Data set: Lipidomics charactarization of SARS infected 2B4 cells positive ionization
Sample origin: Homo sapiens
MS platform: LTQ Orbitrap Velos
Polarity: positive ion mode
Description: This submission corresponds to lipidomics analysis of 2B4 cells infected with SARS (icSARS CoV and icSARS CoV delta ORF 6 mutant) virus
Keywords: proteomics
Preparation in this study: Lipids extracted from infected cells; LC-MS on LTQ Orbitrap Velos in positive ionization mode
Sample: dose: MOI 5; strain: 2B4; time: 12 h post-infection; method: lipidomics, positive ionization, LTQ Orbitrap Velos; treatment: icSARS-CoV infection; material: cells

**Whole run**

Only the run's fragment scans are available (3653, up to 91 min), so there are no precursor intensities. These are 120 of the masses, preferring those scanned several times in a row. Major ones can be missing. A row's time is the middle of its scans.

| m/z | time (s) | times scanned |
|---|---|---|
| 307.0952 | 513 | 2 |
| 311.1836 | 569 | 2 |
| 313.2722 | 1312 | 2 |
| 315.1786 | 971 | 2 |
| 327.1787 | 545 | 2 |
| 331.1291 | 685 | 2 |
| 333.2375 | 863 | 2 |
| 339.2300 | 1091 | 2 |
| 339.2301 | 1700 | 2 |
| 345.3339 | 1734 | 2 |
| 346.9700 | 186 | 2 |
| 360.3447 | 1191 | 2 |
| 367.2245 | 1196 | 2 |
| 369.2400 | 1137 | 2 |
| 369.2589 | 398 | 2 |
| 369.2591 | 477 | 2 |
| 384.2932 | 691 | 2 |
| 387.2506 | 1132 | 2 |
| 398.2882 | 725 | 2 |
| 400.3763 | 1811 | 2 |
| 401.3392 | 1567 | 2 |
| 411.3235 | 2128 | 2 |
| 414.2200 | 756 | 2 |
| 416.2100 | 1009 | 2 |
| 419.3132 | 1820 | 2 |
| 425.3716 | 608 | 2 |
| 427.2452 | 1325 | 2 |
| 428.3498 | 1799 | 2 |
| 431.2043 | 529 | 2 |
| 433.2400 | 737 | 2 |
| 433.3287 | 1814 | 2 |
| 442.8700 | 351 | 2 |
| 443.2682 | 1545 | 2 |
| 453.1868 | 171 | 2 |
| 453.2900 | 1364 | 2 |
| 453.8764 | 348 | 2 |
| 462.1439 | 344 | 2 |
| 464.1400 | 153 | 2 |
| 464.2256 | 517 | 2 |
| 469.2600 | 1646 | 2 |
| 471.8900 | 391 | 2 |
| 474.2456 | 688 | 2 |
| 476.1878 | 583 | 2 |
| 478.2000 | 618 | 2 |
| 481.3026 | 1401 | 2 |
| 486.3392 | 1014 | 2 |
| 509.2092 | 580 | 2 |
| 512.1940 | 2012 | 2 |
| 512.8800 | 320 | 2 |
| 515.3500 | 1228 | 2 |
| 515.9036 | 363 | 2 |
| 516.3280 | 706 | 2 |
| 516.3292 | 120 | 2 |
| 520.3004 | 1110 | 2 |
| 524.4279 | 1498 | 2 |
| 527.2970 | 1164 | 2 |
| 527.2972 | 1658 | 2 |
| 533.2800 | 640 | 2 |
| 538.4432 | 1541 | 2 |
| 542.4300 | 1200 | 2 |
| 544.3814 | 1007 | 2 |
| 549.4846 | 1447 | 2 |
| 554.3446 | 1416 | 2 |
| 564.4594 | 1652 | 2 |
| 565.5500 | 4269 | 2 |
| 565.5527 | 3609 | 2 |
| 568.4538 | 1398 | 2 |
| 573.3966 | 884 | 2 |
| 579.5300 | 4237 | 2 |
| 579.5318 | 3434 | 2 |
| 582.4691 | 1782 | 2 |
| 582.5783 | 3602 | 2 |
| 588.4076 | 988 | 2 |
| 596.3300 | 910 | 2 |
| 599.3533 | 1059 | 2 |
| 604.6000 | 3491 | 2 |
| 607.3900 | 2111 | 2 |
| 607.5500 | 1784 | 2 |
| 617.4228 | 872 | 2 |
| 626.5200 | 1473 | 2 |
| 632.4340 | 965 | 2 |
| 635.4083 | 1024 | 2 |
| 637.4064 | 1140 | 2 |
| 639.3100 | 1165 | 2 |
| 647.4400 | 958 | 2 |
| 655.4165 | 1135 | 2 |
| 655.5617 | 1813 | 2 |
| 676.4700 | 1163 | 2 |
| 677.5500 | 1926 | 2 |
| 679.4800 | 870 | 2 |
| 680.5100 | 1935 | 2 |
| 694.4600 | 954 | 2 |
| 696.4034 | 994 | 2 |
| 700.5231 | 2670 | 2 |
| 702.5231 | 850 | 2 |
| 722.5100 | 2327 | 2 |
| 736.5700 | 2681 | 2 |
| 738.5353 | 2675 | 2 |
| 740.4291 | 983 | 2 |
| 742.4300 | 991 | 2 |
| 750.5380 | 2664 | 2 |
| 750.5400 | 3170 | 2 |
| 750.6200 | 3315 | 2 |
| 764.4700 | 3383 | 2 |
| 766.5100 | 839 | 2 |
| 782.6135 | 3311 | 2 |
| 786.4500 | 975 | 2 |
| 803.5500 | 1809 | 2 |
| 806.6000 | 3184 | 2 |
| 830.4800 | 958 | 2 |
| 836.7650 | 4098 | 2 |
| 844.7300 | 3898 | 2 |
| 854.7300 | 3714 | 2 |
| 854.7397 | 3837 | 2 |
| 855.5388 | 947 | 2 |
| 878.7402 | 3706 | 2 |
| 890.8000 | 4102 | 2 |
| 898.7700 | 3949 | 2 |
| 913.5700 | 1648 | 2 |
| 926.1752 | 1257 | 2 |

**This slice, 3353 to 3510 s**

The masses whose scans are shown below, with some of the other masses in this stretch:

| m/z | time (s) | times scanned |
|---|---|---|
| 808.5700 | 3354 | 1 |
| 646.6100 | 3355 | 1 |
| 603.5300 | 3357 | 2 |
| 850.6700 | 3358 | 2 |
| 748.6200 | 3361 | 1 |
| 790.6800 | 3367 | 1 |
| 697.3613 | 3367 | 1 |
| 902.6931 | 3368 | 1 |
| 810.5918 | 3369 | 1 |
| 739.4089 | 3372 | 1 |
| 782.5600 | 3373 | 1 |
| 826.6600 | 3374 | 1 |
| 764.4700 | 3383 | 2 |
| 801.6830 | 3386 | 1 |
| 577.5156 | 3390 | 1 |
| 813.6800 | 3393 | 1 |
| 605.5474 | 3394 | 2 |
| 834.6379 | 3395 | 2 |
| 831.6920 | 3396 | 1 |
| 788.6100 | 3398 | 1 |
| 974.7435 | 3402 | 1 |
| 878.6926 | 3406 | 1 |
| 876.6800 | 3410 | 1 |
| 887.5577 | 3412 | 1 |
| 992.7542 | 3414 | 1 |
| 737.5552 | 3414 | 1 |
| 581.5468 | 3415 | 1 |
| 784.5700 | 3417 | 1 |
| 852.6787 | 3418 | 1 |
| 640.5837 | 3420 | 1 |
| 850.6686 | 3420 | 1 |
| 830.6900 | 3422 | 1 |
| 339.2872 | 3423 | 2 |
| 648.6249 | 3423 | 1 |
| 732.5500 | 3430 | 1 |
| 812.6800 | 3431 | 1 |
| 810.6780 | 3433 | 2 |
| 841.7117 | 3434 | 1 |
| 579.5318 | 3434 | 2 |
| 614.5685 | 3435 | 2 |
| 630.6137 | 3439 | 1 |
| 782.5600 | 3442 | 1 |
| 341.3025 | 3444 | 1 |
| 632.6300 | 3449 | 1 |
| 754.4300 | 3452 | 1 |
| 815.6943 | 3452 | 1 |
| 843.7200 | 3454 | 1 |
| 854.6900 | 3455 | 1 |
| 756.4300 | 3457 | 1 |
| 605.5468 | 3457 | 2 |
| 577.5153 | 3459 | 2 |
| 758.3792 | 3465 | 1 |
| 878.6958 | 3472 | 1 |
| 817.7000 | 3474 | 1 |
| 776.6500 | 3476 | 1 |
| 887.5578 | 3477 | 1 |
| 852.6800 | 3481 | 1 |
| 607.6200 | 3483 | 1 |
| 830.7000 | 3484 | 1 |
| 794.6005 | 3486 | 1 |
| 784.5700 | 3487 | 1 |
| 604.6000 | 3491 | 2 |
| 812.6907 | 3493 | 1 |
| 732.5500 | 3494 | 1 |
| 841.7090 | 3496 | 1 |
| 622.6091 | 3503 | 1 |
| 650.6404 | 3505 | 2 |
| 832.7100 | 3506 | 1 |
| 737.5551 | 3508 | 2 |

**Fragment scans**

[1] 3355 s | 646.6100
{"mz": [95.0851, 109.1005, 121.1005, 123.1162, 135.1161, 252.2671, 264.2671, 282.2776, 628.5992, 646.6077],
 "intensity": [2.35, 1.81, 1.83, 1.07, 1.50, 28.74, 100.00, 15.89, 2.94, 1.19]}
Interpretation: Cer 18:1;O2/24:2, C42H79NO3, [M+H]+; ceramide by its class-specific fragments.
Annotated peaks: 646.6077 precursor | 282.2776 C18H36NO+ | 264.2671 C18H34N+ | 252.2671 C17H34N+

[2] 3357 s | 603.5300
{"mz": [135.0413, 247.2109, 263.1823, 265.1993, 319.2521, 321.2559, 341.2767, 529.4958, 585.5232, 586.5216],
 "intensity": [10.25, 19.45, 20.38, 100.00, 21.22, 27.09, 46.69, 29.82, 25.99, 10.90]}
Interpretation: Tentative composition C39H71O4+.

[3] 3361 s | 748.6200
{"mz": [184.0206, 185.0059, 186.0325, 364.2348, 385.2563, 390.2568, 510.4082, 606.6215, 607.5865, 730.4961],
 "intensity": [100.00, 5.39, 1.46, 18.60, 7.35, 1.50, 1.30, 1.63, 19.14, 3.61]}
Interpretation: Tentative composition C42H87NO7P+. This scan alone may not settle the call. Some main peaks are unassigned, so the spectrum may be mixed.

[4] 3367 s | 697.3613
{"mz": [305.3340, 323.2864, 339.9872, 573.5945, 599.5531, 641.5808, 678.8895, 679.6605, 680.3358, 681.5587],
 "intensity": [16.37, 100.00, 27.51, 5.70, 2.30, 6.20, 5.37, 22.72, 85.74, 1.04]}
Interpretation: Mass differences fit NH3 to 680.3358. Ranked ion formulas (unconfirmed): C39H51F2N2O7+, score 0.18; C40H52F3N2O3S+, score 0.10. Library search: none.

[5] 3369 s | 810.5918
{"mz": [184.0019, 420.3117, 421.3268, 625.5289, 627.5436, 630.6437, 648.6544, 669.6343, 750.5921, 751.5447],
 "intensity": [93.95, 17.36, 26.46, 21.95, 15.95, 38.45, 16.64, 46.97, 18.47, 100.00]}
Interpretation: Tentative composition C46H85NO8P+. This scan alone may not settle the call.
Annotated peaks: 751.5447 C43H78NO7P+• | 627.5436 C38H76O4P+ (C8H9NO4 lost)

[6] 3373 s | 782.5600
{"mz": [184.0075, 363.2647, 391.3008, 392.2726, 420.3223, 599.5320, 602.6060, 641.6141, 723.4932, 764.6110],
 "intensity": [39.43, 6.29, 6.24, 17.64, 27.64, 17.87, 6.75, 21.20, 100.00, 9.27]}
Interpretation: Tentative composition C42H82NNaO8P+.

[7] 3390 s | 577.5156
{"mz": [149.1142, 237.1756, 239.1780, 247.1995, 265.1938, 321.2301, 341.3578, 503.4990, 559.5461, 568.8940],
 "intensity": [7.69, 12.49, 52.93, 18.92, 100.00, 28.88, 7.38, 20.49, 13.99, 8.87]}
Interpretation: Likely formula C37H70O5 ([M+H-H2O]+, ion C37H69O4+). Class: Glycerolipids. This scan alone may not settle the call.
Annotated peaks: 265.1938 C20H25+ | 239.1780 C18H23+

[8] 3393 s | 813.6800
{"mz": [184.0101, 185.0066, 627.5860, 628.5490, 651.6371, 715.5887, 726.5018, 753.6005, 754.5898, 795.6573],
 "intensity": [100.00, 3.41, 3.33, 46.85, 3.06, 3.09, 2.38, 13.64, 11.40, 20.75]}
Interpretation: Tentative composition C47H94N2O6P+. This scan alone may not settle the call.

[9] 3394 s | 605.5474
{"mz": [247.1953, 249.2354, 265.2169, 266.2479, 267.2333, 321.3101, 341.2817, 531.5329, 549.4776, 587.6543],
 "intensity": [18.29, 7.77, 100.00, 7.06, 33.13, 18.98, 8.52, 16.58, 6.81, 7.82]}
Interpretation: Tentative composition C39H73O4+. This scan alone may not settle the call.

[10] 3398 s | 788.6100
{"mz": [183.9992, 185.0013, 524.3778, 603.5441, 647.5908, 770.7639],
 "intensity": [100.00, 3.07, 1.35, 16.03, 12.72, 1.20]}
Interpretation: Tentative composition C44H87NO8P+. This scan alone may not settle the call.
Annotated peaks: 603.5441 C36H76O4P+ (C8H11NO4 lost) | 183.9992 C3H7NO6P+

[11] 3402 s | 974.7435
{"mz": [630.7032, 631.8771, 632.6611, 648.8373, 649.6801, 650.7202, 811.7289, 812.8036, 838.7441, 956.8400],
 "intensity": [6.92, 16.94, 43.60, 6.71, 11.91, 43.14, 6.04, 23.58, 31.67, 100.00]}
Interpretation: Tentative composition C54H104NO13+. This scan alone may not settle the call. Some main peaks are unassigned, so the spectrum may be mixed.

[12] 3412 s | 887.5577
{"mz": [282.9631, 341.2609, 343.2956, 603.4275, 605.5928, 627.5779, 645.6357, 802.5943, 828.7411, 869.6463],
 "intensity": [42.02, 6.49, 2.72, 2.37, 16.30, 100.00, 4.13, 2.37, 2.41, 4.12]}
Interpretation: Tentative composition C47H84O13P+. Another ion of the same compound would help confirm this.

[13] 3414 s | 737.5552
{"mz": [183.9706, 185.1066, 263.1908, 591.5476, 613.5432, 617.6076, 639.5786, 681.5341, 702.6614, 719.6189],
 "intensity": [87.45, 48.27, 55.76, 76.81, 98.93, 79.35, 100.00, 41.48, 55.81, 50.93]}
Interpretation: Probably SM 37:5;O2, C42H77N2O6P, as [M+H]+. This scan alone may not settle the call.
Annotated peaks: 639.5786 C42H75N2O2+ (H3PO4 lost) | 185.1066 C12H13N2+

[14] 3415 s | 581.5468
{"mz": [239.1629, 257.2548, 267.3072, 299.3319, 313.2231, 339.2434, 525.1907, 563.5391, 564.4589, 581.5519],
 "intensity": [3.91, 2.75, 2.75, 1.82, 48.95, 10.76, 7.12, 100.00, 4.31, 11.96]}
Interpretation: Tentative composition C37H73O4+.
Annotated peaks: 581.5519 precursor | 563.5391 C37H71O3+ (H2O lost)

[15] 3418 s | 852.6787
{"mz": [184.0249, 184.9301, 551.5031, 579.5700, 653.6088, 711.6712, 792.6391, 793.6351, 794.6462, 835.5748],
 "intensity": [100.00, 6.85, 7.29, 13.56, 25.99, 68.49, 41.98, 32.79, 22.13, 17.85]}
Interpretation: Tentative composition C50H95NO7P+. This scan alone may not settle the call.

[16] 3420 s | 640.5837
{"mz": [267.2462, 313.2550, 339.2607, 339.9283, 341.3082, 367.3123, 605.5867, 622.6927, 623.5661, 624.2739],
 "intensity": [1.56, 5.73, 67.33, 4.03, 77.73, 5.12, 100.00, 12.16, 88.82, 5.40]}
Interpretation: Ion formula C39H78NO5+; adduct and structure open. This scan alone may not settle the call. Some main peaks are unassigned, so the spectrum may be mixed.

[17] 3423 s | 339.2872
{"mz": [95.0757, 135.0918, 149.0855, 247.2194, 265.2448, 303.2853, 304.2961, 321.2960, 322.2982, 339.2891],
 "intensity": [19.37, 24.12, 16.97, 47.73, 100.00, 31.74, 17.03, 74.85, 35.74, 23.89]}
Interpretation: Ion formula C21H39O3+; adduct and structure open. This scan alone may not settle the call. Some main peaks are unassigned, so the spectrum may be mixed.

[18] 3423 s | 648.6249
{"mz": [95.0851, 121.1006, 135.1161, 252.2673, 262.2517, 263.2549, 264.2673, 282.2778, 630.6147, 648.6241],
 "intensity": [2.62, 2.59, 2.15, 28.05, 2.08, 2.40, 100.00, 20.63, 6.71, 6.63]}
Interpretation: ceramide; Cer 18:1;O2/24:1; C42H81NO3; [M+H]+.
Annotated peaks: 648.6241 precursor | 630.6147 C42H80NO2+ (H2O lost) | 282.2778 C18H36NO+ | 264.2673 C18H34N+ | 252.2673 C17H34N+

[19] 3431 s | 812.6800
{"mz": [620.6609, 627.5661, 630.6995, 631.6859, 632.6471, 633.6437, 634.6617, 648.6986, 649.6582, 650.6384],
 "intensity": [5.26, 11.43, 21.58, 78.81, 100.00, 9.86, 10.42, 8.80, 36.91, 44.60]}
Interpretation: Tentative composition C48H92NO8+. What was isolated is the M+2 isotope of that ion.

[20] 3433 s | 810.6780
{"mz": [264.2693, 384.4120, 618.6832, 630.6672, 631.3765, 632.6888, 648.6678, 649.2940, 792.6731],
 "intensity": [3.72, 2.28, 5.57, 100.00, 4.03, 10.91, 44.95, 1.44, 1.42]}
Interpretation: Ion formula C48H92NO8+; adduct and structure open. This scan alone may not settle the call.

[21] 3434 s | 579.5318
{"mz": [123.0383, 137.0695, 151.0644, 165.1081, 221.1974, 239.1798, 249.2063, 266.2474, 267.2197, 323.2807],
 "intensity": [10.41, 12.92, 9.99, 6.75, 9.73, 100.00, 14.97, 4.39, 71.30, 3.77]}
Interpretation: Ion formula C37H71O4+; adduct and structure open. This scan alone may not settle the call.

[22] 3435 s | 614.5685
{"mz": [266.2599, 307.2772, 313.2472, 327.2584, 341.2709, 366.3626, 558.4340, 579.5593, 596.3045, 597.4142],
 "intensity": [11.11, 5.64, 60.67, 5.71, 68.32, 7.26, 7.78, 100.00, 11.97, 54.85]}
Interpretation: Tentative composition C37H76NO5+.

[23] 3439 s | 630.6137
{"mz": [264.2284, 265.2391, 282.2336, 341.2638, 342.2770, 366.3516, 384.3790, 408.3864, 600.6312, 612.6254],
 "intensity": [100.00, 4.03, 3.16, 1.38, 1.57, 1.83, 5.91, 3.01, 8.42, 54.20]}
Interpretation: Tentative composition C42H80NO2+. This scan alone may not settle the call. Some main peaks are unassigned, so the spectrum may be mixed.

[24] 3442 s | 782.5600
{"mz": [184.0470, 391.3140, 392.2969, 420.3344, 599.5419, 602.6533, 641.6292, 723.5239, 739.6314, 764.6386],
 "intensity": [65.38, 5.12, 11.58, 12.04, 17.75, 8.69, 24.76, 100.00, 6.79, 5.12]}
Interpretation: Tentative composition C42H82NNaO8P+. This scan alone may not settle the call.

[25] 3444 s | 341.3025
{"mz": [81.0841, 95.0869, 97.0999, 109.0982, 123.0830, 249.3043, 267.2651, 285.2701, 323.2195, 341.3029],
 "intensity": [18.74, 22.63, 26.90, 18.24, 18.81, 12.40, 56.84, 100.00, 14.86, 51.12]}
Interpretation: Ion formula C21H41O3+; adduct and structure open. This scan alone may not settle the call. Some main peaks are unassigned, so the spectrum may be mixed.

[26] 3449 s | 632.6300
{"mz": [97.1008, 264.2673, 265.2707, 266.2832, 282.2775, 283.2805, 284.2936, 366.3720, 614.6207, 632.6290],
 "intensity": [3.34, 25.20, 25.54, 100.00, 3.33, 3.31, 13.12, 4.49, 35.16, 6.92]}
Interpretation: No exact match. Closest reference: Cer 42:2;O2 ([M+H-H2O]+ 630.6184), shifted by +2.0157 (+H2). That gives C42H82NO2+. Suggests two more hydrogens (a reduced form). The scaffold is a hypothesis.
Annotated peaks: 632.6290 precursor | 614.6207 C42H80NO+ (H2O lost) | 284.2936 C18H38NO+ | 282.2775 C18H36NO+ | 266.2832 C18H36N+ | 264.2673 C18H34N+

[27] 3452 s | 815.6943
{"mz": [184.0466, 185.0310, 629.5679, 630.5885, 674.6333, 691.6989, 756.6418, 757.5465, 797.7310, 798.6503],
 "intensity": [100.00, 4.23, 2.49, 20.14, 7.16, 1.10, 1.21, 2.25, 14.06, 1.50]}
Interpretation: Tentative composition C47H96N2O6P+.

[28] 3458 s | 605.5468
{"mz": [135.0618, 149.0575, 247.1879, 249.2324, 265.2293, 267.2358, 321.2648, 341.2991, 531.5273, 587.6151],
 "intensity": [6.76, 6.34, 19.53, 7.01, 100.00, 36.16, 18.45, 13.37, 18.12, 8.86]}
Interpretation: Tentative composition C39H73O4+. This scan alone may not settle the call.

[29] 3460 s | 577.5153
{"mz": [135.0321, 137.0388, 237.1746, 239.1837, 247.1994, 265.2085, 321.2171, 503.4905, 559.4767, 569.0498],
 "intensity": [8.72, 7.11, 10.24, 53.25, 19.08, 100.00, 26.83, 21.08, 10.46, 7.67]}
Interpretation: Ion formula C37H69O4+; adduct and structure open. This scan alone may not settle the call.

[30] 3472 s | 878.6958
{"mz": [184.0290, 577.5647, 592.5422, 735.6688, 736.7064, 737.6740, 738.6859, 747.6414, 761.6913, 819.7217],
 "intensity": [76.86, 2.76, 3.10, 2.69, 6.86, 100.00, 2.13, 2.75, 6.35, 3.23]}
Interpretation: Tentative composition C52H97NO7P+. This scan alone may not settle the call.
Annotated peaks: 761.6913 C49H94O3P+ (C3H3NO4 lost) | 737.6740 C50H89O3+ (C2H8NO4P lost)

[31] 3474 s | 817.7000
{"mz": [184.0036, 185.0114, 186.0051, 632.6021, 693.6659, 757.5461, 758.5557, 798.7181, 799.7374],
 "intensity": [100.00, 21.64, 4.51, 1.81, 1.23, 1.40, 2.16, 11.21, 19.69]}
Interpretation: Tentative composition C47H96N2O6P+. What was isolated is the M+2 isotope of that ion.

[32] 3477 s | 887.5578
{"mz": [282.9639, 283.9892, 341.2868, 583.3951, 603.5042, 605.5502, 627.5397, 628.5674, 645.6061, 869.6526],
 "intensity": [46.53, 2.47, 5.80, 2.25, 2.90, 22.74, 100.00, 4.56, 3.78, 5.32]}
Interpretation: Tentative composition C47H84O13P+. This scan alone may not settle the call.

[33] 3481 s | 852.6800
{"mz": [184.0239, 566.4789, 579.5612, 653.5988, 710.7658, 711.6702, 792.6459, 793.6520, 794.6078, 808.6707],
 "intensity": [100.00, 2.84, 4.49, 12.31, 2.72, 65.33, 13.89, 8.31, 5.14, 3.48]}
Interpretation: Tentative composition C50H95NO7P+. This scan alone may not settle the call.

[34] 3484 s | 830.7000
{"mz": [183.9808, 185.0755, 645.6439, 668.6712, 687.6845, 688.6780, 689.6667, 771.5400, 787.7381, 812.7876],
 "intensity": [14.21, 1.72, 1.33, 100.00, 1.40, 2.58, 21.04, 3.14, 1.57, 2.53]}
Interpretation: Tentative composition C48H96NO9+. This scan alone may not settle the call.

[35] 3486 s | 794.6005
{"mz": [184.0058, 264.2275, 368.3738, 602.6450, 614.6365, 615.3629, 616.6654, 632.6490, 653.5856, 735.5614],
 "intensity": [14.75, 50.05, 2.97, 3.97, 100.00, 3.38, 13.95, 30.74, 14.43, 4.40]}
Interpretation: Ion formula C46H85NO7P+; adduct and structure open. This scan alone may not settle the call.

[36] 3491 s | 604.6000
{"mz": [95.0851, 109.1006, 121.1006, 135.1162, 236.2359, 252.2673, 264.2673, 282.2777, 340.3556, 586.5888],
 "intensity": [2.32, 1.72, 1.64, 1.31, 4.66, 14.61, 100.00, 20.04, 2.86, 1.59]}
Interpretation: [M+H-H2O]+ of Cer 18:1;O2/22:0, C40H79NO3 (rule-based lipid annotation).
Annotated peaks: 282.2777 C18H36NO+ | 264.2673 C18H34N+ | 252.2673 C17H34N+ | 236.2359 C16H30N+

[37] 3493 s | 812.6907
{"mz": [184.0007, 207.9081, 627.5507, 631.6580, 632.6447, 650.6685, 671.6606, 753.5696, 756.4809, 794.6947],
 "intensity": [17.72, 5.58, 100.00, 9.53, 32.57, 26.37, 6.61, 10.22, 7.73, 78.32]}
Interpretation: Tentative composition C48H94NO8+. This scan alone may not settle the call.
Annotated peaks: 650.6685 C47H86+• | 627.5507 C38H75O6+ (C10H19NO2 lost)

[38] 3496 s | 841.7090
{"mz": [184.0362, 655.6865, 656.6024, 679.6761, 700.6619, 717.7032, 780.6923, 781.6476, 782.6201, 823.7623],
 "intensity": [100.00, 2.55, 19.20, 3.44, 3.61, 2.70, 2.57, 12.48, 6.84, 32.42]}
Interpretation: A weak lead: SM 44:2;O2, C49H97N2O6P, [M+H]+. This scan alone may not settle the call.
Annotated peaks: 184.0362 C4H11NO5P+

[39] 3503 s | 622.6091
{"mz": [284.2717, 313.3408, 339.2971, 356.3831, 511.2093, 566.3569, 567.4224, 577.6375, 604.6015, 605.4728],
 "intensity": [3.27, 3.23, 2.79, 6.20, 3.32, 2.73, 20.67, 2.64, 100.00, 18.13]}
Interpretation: [M+H]+ of Cer 40:1;O2, C40H79NO3.
Annotated peaks: 604.6015 C40H78NO2+ (H2O lost)

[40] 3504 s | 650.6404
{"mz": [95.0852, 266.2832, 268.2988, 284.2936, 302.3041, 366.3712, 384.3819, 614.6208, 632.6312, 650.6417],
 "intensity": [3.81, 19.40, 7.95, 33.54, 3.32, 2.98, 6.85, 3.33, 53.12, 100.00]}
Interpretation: A weak lead: Cer 42:1;O2, C42H83NO3, [M+H]+.
Annotated peaks: 650.6417 precursor | 632.6312 C42H82NO2+ (H2O lost) | 614.6208 C42H80NO+ (2 H2O lost) | 384.3819 C24H50NO2+ | 366.3712 C24H48NO+ | 302.3041 C18H40NO2+ | 284.2936 C18H38NO+ | 268.2988 C18H38N+ | 266.2832 C18H36N+ | 95.0852 C7H11+

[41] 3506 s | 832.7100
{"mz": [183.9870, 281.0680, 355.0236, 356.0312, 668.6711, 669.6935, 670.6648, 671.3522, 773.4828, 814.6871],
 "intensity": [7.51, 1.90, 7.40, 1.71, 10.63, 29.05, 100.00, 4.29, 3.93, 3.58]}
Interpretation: Tentative composition C48H96NO9+. What was isolated is the M+2 isotope of that ion.

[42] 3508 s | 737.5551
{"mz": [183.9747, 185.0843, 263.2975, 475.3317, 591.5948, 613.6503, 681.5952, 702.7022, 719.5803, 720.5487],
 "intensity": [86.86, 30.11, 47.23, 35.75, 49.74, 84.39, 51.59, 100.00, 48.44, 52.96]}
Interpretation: Tentative composition C42H78N2O6P+. This scan alone may not settle the call.

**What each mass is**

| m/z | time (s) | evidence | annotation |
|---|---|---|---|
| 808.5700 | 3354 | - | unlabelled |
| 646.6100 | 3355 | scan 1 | Cer 18:1;O2/24:2, C42H79NO3 [M+H]+ |
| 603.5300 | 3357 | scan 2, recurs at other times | tentatively C39H71O4+ (perhaps background, or a peak's tail) |
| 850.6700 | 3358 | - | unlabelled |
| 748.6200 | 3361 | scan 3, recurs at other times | tentatively C42H87NO7P+ (the spectrum may be mixed) (perhaps background, or a peak's tail) |
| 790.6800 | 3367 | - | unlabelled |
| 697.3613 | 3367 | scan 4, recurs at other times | unlabelled (perhaps background, or a peak's tail) |
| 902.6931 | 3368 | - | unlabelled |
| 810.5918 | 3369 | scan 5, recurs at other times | tentatively C46H85NO8P+ (perhaps background, or a peak's tail) |
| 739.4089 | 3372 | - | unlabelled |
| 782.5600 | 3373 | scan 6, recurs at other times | tentatively C42H82NNaO8P+ (perhaps background, or a peak's tail) |
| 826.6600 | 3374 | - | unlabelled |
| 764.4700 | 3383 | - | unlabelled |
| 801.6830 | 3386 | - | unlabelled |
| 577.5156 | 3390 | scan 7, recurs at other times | probably C37H70O5 [M+H-H2O]+ (perhaps background, or a peak's tail) |
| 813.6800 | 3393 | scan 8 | tentatively C47H94N2O6P+ |
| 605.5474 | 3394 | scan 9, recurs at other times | tentatively C39H73O4+ (perhaps background, or a peak's tail) |
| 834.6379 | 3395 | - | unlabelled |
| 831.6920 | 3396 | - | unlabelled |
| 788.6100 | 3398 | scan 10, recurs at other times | tentatively C44H87NO8P+ (perhaps background, or a peak's tail) |
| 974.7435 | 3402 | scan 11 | tentatively C54H104NO13+ (the spectrum may be mixed) |
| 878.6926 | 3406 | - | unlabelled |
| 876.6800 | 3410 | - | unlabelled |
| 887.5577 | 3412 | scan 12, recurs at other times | tentatively C47H84O13P+ (perhaps background, or a peak's tail) |
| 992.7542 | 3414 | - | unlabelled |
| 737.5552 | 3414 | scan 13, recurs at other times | likely SM 37:5;O2, C42H77N2O6P [M+H]+ (perhaps background, or a peak's tail) |
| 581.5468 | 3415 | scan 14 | tentatively C37H73O4+ |
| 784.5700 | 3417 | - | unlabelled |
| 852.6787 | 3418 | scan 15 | tentatively C50H95NO7P+ |
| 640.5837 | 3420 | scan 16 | probably C39H78NO5+ (the spectrum may be mixed) |
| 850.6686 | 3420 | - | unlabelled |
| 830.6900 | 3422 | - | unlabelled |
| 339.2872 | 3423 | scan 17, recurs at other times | probably C21H39O3+ (the spectrum may be mixed) (perhaps background, or a peak's tail) |
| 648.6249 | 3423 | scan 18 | Cer 18:1;O2/24:1, C42H81NO3 [M+H]+ |
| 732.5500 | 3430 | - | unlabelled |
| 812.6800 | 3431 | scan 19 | perhaps an isotope peak of C48H92NO8+ |
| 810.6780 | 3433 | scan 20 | probably C48H92NO8+ |
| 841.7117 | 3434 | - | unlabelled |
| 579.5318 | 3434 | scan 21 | probably C37H71O4+ |
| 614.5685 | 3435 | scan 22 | tentatively C37H76NO5+ |
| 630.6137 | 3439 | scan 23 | tentatively C42H80NO2+ (the spectrum may be mixed) |
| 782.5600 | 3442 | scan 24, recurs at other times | tentatively C42H82NNaO8P+ (perhaps background, or a peak's tail) |
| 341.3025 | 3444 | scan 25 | probably C21H41O3+ (the spectrum may be mixed) |
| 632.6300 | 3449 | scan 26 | C42H82NO2+ |
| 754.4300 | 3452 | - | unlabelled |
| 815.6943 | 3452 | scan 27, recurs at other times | tentatively C47H96N2O6P+ (perhaps background, or a peak's tail) |
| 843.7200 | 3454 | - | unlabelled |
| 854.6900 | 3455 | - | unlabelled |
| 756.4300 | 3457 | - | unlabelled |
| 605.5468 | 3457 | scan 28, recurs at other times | tentatively C39H73O4+ (perhaps background, or a peak's tail) |
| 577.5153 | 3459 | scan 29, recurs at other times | probably C37H69O4+ (perhaps background, or a peak's tail) |
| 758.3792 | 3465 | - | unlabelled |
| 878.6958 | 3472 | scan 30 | tentatively C52H97NO7P+ |
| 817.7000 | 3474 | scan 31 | perhaps an isotope peak of C47H96N2O6P+ |
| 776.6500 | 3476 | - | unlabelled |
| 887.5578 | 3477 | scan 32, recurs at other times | tentatively C47H84O13P+ (perhaps background, or a peak's tail) |
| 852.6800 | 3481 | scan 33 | tentatively C50H95NO7P+ |
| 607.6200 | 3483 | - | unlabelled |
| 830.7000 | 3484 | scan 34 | tentatively C48H96NO9+ |
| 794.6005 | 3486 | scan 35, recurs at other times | probably C46H85NO7P+ (perhaps background, or a peak's tail) |
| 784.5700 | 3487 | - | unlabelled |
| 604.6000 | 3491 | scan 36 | Cer 18:1;O2/22:0, C40H79NO3 [M+H-H2O]+ |
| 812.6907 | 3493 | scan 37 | tentatively C48H94NO8+ |
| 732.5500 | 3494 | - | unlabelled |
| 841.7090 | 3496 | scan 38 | tentatively SM 44:2;O2, C49H97N2O6P [M+H]+ |
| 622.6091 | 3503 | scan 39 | Cer 40:1;O2, C40H79NO3 [M+H]+ |
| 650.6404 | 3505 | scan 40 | tentatively Cer 42:1;O2, C42H83NO3 [M+H]+ |
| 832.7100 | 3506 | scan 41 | perhaps an isotope peak of C48H96NO9+ |
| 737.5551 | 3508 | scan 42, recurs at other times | tentatively C42H78N2O6P+ (perhaps background, or a peak's tail) |